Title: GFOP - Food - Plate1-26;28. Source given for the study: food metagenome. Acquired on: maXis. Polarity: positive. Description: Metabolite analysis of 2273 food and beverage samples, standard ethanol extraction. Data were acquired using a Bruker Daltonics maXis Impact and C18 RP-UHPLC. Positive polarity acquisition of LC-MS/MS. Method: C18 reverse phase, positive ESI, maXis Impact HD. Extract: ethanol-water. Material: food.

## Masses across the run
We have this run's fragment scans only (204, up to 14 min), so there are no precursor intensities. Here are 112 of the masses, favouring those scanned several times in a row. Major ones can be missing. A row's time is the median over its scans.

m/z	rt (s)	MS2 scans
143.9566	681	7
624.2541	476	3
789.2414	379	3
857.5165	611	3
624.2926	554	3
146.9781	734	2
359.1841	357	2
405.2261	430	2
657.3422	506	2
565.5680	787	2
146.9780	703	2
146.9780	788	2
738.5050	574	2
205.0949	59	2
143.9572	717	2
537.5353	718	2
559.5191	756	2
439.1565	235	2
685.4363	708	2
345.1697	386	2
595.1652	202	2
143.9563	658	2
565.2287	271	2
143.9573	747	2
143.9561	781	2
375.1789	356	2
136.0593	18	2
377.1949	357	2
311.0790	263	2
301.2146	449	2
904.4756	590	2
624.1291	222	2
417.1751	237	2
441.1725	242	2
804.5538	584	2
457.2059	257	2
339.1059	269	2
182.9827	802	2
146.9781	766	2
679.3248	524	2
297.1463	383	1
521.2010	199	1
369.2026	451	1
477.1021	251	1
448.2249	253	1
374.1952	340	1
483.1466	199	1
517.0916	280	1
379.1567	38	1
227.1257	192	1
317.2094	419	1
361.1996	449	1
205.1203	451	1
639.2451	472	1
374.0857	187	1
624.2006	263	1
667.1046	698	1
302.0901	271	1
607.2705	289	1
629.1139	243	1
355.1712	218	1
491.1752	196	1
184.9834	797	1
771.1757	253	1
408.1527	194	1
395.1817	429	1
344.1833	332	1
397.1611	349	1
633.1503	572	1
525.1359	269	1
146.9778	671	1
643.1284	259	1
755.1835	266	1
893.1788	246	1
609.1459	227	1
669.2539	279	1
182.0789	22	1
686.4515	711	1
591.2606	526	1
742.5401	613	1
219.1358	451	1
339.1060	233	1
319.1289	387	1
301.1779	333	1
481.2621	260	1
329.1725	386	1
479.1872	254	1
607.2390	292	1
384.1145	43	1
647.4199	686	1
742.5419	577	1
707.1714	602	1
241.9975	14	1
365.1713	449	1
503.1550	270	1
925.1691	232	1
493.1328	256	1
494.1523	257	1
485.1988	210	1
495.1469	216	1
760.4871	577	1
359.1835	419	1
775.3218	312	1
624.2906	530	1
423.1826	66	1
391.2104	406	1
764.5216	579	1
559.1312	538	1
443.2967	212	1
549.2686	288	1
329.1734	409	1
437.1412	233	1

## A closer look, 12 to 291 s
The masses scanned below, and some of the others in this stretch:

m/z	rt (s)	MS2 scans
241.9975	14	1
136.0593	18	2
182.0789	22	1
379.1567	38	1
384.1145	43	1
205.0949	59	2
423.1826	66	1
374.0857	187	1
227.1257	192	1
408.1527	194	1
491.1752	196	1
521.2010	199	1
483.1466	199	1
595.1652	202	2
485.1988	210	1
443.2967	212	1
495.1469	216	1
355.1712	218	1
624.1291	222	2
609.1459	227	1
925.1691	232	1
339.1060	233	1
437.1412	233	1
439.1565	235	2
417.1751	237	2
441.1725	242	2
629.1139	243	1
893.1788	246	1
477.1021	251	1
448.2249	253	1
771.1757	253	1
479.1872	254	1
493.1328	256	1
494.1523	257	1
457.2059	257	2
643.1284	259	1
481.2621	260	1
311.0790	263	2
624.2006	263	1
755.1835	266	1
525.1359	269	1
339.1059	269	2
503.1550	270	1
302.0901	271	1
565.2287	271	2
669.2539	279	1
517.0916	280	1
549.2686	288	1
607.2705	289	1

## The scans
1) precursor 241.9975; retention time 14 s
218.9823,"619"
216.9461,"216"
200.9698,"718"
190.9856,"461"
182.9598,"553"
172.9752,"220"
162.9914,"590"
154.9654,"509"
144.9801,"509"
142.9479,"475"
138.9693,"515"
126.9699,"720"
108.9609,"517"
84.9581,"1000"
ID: Likely inorganic or metal-containing ion. Estimated probability 0.80.

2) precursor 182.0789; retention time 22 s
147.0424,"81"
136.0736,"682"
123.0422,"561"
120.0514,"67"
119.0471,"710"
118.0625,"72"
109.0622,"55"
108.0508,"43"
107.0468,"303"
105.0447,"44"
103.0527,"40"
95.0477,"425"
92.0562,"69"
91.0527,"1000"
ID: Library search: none. Candidate ion formulas, none certain: C7H13NNaO3+ 0.11. Neutral losses: CH2O2 to 136.0736, C2H5NO2 to 107.0468.

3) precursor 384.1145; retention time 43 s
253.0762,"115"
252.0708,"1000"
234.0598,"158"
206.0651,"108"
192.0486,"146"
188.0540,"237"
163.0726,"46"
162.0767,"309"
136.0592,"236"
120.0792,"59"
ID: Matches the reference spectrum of S-N6-succinyladenosine. Formula C14H17N5O8, ion [M+H]+, structure O=C(O)CC(Nc1ncnc2c1ncn2C1OC(CO)C(O)C1O)C(=O)O.
Fragment ions:
  188.0540: C5H8N4O4+•
  206.0651: C7H12NO6+
  234.0598: C8H12NO7+
  252.0708: C8H14NO8+

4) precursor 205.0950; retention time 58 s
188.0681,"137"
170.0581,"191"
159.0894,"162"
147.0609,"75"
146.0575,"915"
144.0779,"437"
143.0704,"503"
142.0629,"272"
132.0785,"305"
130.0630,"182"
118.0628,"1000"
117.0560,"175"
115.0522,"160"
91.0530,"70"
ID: C9H14N2NaO2+; most likely C9H14N2O2 as [M+Na]+. No structure assigned. Another ion of the same compound would help confirm this. Estimated probability 0.88.
Fragment ions:
  118.0628: C6H9NNa+ loss of C3H5NO2
  130.0630: C7H9NNa+ loss of C2H5NO2
  132.0785: C7H11NNa+ loss of C2H3NO2
  142.0629: C8H9NNa+ loss of CH5NO2
  143.0704: C8H10NNa+•
  144.0779: C8H11NNa+ loss of CH3NO2
  146.0575: C7H9NNaO+ loss of C2H5NO
  159.0894: C8H12N2Na+ loss of CH2O2
  188.0681: C9H11NNaO2+ loss of NH3

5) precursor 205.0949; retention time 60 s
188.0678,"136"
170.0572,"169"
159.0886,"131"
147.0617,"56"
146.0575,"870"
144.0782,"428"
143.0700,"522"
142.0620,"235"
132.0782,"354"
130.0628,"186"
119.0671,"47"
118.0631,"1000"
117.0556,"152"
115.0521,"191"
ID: C9H14N2NaO2+; most likely C9H14N2O2 as [M+Na]+. No structure assigned. Another ion of the same compound would help confirm this. Estimated probability 0.87.
Fragment ions:
  118.0631: C6H9NNa+ loss of C3H5NO2
  130.0628: C7H9NNa+ loss of C2H5NO2
  132.0782: C7H11NNa+ loss of C2H3NO2
  142.0620: C8H9NNa+ loss of CH5NO2
  143.0700: C8H10NNa+•
  144.0782: C8H11NNa+ loss of CH3NO2
  146.0575: C7H9NNaO+ loss of C2H5NO
  159.0886: C8H12N2Na+ loss of CH2O2
  188.0678: C9H11NNaO2+ loss of NH3

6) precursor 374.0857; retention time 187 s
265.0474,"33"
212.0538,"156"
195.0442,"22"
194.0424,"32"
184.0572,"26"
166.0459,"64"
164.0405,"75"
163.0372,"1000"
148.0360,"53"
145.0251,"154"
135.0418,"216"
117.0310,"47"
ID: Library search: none. Formula: undetermined.

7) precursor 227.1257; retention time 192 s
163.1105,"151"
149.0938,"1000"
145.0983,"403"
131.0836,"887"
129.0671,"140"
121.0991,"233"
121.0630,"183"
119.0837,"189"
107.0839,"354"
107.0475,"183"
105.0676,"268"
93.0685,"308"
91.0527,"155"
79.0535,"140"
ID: Best ion formula, uncertain: C10H20NaO4+. The call may need more than this one scan. Estimated probability 0.77.
Fragment ions:
  79.0535: C6H7+
  107.0475: C5H8NaO+
  121.0630: C6H10NaO+
  149.0938: C8H14NaO+ loss of C2H6O3

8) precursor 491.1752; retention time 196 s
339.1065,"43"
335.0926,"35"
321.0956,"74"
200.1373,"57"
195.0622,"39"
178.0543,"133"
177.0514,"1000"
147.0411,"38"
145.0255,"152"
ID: Best ion formula, uncertain: C19H32NaO13+. Another ion of the same compound would help confirm this. Estimated probability 0.51.
Fragment ions:
  145.0255: C7H6NaO2+
  177.0514: C8H10NaO3+
  321.0956: C16H17O7+

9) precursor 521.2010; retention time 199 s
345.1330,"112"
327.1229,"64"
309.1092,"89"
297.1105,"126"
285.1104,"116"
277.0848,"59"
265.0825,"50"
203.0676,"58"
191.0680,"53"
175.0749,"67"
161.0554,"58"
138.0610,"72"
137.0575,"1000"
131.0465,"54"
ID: The ion is C26H33O11+. This scan alone may not settle the call. Much of the strong signal is not assigned to this ion.

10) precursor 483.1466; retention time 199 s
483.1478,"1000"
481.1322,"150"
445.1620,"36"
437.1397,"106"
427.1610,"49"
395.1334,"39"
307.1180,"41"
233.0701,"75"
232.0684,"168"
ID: The ion is C20H28NaO12+. This scan alone may not settle the call.

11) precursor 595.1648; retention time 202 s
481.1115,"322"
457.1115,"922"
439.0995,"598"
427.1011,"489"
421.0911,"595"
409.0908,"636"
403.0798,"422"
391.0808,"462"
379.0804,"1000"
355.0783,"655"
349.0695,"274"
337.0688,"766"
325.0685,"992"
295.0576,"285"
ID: Level 2: Vicenin 2 | C27H30O15 | [M+H]+ | O=c1cc(-c2ccc(O)cc2)oc2c(C3OC(CO)C(O)C(O)C3O)c(O)c(C3OC(CO)C(O)C(O)C3O)c(O)c12 Ambiguous: 5,7-dihydroxy-3-(4-hydroxyphenyl)-6,8-bis[3,4,5-trihydroxy-6-(hydroxymethyl)oxan-2-yl]chromen-4-one (O=c1c(-c2ccc(O)cc2)coc2c(C3OC(CO)C(O)C(O)C3O)c(O)c(C3OC(CO)C(O)C(O)C3O)c(O)c12) fits too.
Fragment ions:
  325.0685: C18H13O6+
  337.0688: C19H13O6+
  427.1011: C22H19O9+
  457.1115: C23H21O10+
  481.1115: C25H21O10+

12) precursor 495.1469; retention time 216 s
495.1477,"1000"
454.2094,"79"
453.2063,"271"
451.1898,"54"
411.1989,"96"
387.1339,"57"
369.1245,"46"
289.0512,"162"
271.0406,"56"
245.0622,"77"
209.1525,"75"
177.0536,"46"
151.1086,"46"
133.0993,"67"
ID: Best ion formula, uncertain: C21H28NaO12+.

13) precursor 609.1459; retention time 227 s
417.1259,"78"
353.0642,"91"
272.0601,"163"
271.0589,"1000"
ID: Best ion formula, uncertain: C27H29O16+. Estimated probability 0.71.
Fragment ions:
  271.0589: C15H11O5+
  353.0642: C19H13O7+
Ranked candidates for C27H28O16 [M+H]+:
  O=C(O)C1OC(Oc2cc3oc(-c4ccccc4)cc(=O)c3c(O)c2OC2OC(CO)C(O)C(O)C2O)C(O)C(O)C1O: 0.26
  Apigenin 7-glucuronosyl-glucoside, O=C(O)C1OC(OCC2OC(Oc3cc(O)c4c(=O)cc(-c5ccc(O)cc5)oc4c3)C(O)C(O)C2O)C(O)C(O)C1O: 0.07
  O=C(OC1OC(CO)C(O)C(O)C1O)C1OC(Oc2cc(O)c3c(=O)cc(-c4ccc(O)cc4)oc3c2)C(O)C(O)C1O: 0.05
  something else: 0.62

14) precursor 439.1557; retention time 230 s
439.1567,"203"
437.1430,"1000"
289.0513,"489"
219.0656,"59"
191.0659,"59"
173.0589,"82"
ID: Best ion formula, uncertain: C19H28NaO10+. This scan alone may not settle the call.

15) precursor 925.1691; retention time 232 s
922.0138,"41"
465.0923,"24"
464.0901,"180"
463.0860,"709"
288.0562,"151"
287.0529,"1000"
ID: The ion is C42H37O24+. Estimated probability 0.98. Class: Flavonoids.
Fragment ions:
  287.0529: C15H11O6+
  463.0860: C21H19O12+

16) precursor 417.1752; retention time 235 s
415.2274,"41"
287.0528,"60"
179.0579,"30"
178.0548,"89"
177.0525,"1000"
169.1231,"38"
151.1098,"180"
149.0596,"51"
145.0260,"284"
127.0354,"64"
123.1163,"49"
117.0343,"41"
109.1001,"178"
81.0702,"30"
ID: Best ion formula, uncertain: C19H29O10+. This scan alone may not settle the call. Much of the strong signal is not assigned to this ion.

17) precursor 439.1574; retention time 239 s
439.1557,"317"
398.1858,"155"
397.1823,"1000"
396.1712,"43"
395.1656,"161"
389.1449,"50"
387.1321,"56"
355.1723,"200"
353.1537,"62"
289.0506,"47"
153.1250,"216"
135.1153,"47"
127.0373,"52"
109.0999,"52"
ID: The ion is C19H28NaO10+. This scan alone may not settle the call. Much of the strong signal is not assigned to this ion.

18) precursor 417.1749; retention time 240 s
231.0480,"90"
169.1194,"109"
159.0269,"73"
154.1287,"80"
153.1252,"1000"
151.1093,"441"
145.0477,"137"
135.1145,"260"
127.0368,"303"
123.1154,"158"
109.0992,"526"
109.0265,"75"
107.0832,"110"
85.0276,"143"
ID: Best ion formula, uncertain: C19H29O10+. This scan alone may not settle the call. Much of the strong signal is not assigned to this ion.

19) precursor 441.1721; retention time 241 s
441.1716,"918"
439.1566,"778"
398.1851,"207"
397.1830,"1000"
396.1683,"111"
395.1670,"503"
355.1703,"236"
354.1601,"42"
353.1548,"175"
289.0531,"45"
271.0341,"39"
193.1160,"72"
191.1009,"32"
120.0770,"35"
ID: C19H30NaO10+; most likely C19H30O10 as [M+Na]+. No structure assigned. Estimated probability 0.96.
Fragment ions:
  289.0531: C9H14NaO9+
  353.1548: C16H26NaO7+ loss of C3H4O3
  355.1703: C16H28NaO7+ loss of C3H2O3
  395.1670: C18H28NaO8+ loss of CH2O2
  397.1830: C18H30NaO8+ loss of CO2
  441.1716: precursor

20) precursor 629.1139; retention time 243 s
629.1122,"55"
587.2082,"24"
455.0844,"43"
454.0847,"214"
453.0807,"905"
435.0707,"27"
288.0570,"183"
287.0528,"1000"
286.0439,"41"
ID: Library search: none. Candidate ion formulas, none certain: C27H26NaO16+ 0.09. Neutral losses: C6H8O6 to 453.0807.

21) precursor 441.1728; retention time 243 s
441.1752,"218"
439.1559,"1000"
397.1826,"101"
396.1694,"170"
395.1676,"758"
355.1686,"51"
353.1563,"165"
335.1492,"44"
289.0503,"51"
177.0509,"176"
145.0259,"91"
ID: Best ion formula, uncertain: C19H30NaO10+. This scan alone may not settle the call. Estimated probability 0.75.
Fragment ions:
  145.0259: C7H6NaO2+
  177.0509: C8H10NaO3+
  335.1492: C18H23O6+
  353.1563: C16H26NaO7+ loss of C3H4O3
  395.1676: C18H28NaO8+ loss of CH2O2
  397.1826: C18H30NaO8+ loss of CO2
  441.1752: precursor

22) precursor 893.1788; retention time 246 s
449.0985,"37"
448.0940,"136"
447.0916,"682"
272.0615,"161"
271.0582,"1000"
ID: The ion is C42H37O22+. Estimated probability 0.99.
Fragment ions:
  271.0582: C15H11O5+
  447.0916: C21H19O11+

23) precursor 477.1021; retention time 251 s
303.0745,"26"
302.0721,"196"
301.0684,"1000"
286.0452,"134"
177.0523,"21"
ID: Best ion formula, uncertain: C22H21O12+. This scan alone may not settle the call.

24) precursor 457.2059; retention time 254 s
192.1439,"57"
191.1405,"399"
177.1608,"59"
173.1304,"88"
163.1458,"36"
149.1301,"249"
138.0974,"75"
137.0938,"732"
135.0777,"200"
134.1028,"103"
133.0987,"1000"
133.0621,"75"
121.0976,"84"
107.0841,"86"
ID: Best ion formula, uncertain: C22H33O10+. This scan alone may not settle the call. Much of the strong signal is not assigned to this ion.

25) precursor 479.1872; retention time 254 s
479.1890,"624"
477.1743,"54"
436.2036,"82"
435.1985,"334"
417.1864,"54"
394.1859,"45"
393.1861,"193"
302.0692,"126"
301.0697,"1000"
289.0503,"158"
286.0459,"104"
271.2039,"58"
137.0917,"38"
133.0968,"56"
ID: Best ion formula, uncertain: C22H32NaO10+. This scan alone may not settle the call. Estimated probability 0.65.
Fragment ions:
  301.0697: C14H14NaO6+
  393.1861: C19H30NaO7+ loss of C3H2O3
  417.1864: C21H30NaO7+ loss of CH2O3
  435.1985: C21H32NaO8+ loss of CO2
  479.1890: precursor
Ranked candidates for C22H32O10 [M+Na]+:
  CC1=CC(=O)CC(C)(C)C1C=CC(C)OC1OC(COC(=O)CC(=O)O)C(O)C(O)C1O (in silico): 0.10
  something else: 0.90

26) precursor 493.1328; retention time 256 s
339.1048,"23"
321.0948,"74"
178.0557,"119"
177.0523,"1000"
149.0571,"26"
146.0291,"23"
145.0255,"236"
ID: Best ion formula, uncertain: C21H26NaO12+. Another ion of the same compound would help confirm this. Estimated probability 0.51.
Fragment ions:
  145.0255: C7H6NaO2+
  177.0523: C8H10NaO3+

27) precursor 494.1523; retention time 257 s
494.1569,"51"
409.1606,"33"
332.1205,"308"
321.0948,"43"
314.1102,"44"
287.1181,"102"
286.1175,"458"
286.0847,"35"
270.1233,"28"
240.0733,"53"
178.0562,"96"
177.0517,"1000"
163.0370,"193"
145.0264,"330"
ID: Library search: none. Formula: undetermined.

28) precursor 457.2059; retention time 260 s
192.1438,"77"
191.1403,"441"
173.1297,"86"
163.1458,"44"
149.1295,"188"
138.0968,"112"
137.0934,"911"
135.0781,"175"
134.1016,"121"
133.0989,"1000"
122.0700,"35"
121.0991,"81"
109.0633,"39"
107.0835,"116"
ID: Best ion formula, uncertain: C22H33O10+. This scan alone may not settle the call. Much of the strong signal is not assigned to this ion.

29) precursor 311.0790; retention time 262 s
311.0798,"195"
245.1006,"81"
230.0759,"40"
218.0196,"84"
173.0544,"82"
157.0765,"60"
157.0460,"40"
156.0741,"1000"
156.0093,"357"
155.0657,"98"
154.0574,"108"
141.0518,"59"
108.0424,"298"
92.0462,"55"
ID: Best ion formula, uncertain: C12H15N4O4S+. This scan alone may not settle the call. Much of the strong signal is not assigned to this ion.

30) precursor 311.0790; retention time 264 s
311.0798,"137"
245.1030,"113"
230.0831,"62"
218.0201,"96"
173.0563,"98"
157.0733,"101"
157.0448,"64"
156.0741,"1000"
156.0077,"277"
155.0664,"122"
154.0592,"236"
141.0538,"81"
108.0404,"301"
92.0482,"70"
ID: [M+H]+ of C12H14N4O4S, probably Sulfadimethoxine, COc1cc(NS(=O)(=O)c2ccc(N)cc2)nc(OC)n1. Much of the strong signal is not assigned to this ion.

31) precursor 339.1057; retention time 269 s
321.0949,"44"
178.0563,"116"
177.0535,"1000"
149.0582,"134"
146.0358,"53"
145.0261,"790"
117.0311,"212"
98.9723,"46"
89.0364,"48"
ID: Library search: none. Candidate ion formulas, none certain: C14H20NaO8+ 0.57. The first would be C14H20O8 as [M+Na]+. Assuming C14H20NaO8+: fragments: 321.0949 C14H18NaO7+, 177.0535 C10H9O3+, 149.0582 C7H10NaO2+, 145.0261 C7H6NaO2+, 117.0311 C6H6NaO+. Neutral losses: C6H10O5 to 177.0535.

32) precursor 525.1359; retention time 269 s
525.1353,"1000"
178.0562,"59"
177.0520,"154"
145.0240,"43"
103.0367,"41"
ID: C25H26NaO11+; most likely C25H26O11 as [M+Na]+. No structure assigned. Another ion of the same compound would help confirm this. Estimated probability 0.88.
Fragment ions:
  177.0520: C8H10NaO3+
  525.1353: precursor

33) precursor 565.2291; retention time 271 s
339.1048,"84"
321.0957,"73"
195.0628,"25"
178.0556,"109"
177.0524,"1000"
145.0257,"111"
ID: Best ion formula, uncertain: C32H34N2NaO6+. This scan alone may not settle the call. Estimated probability 0.80.
Fragment ions:
  145.0257: C7H6NaO2+
  177.0524: C8H10NaO3+
Ranked candidates for C16H17NO3 [2M+Na]+:
  Crinine, OC1C=CC23CCN(Cc4cc5c(cc42)OCO5)C3C1: 0.09
  Piperyline, O=C(C=CC=Cc1ccc2c(c1)OCO2)N1CCCC1: 0.05
  something else: 0.86

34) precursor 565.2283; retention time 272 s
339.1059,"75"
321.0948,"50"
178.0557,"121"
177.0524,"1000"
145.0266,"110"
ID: Best ion formula, uncertain: C32H34N2NaO6+. This scan alone may not settle the call. Estimated probability 0.77.
Fragment ions:
  145.0266: C7H6NaO2+
  177.0524: C8H10NaO3+
Ranked candidates for C16H17NO3 [2M+Na]+:
  Crinine, OC1C=CC23CCN(Cc4cc5c(cc42)OCO5)C3C1: 0.09
  Piperyline, O=C(C=CC=Cc1ccc2c(c1)OCO2)N1CCCC1: 0.05
  something else: 0.86

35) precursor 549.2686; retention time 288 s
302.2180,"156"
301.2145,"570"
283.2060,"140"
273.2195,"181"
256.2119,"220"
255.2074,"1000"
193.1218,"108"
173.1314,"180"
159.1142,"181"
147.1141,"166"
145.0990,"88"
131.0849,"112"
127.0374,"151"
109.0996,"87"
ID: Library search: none. Formula: undetermined. Fragments with one fitting formula: 131.0849 C10H11+.

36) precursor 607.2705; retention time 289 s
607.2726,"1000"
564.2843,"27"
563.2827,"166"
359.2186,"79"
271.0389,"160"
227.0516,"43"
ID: C29H44NaO12+; most likely C29H44O12 as [M+Na]+. No structure assigned. Estimated probability 0.92.
Fragment ions:
  227.0516: C8H12NaO6+
  359.2186: C20H32NaO4+
  563.2827: C28H44NaO10+ loss of CO2
  607.2726: precursor

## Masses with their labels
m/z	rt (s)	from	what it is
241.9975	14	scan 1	probably an inorganic or metal-containing ion
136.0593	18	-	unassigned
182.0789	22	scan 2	unassigned
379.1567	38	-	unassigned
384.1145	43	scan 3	putatively S-N6-succinyladenosine, C14H17N5O8 [M+H]+
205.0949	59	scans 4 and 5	probably C9H14N2O2 [M+Na]+
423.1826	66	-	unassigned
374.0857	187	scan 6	unassigned
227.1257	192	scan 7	tentatively C10H20NaO4+
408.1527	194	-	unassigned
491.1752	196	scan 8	tentatively C19H32NaO13+
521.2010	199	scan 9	probably C26H33O11+ (the spectrum may be mixed)
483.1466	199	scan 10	probably C20H28NaO12+
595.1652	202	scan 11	putatively Vicenin 2 or an isomer, C27H30O15 [M+H]+
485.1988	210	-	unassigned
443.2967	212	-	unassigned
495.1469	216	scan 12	tentatively C21H28NaO12+
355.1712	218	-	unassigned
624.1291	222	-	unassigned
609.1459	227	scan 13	tentatively C27H29O16+
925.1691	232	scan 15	C42H37O24+
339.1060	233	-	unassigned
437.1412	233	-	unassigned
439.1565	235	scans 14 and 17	tentatively C19H28NaO10+
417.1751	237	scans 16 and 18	tentatively C19H29O10+ (the spectrum may be mixed)
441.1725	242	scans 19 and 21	probably C19H30O10 [M+Na]+
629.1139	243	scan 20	unassigned
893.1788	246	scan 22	C42H37O22+
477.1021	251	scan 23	tentatively C22H21O12+
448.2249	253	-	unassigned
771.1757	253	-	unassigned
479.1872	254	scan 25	tentatively C22H32NaO10+
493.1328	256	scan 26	tentatively C21H26NaO12+
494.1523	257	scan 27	unassigned
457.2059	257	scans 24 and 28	tentatively C22H33O10+ (the spectrum may be mixed)
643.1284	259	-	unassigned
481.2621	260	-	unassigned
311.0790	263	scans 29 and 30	likely Sulfadimethoxine, C12H14N4O4S [M+H]+ (the spectrum may be mixed), often an added standard
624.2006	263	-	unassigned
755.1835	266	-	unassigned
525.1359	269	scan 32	probably C25H26O11 [M+Na]+
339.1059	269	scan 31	unassigned
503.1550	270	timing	probably [M+H]+ of the molecule that gives 525.1359 (C25H26O11)
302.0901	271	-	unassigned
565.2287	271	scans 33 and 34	tentatively C32H34N2NaO6+
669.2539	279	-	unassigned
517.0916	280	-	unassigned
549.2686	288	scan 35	unassigned
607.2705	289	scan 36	probably C29H44O12 [M+Na]+

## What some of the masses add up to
- At 269 s, 2 masses probably come from one molecule, C25H26O11: 525.1359 [M+Na]+ and 503.1550 [M+H]+.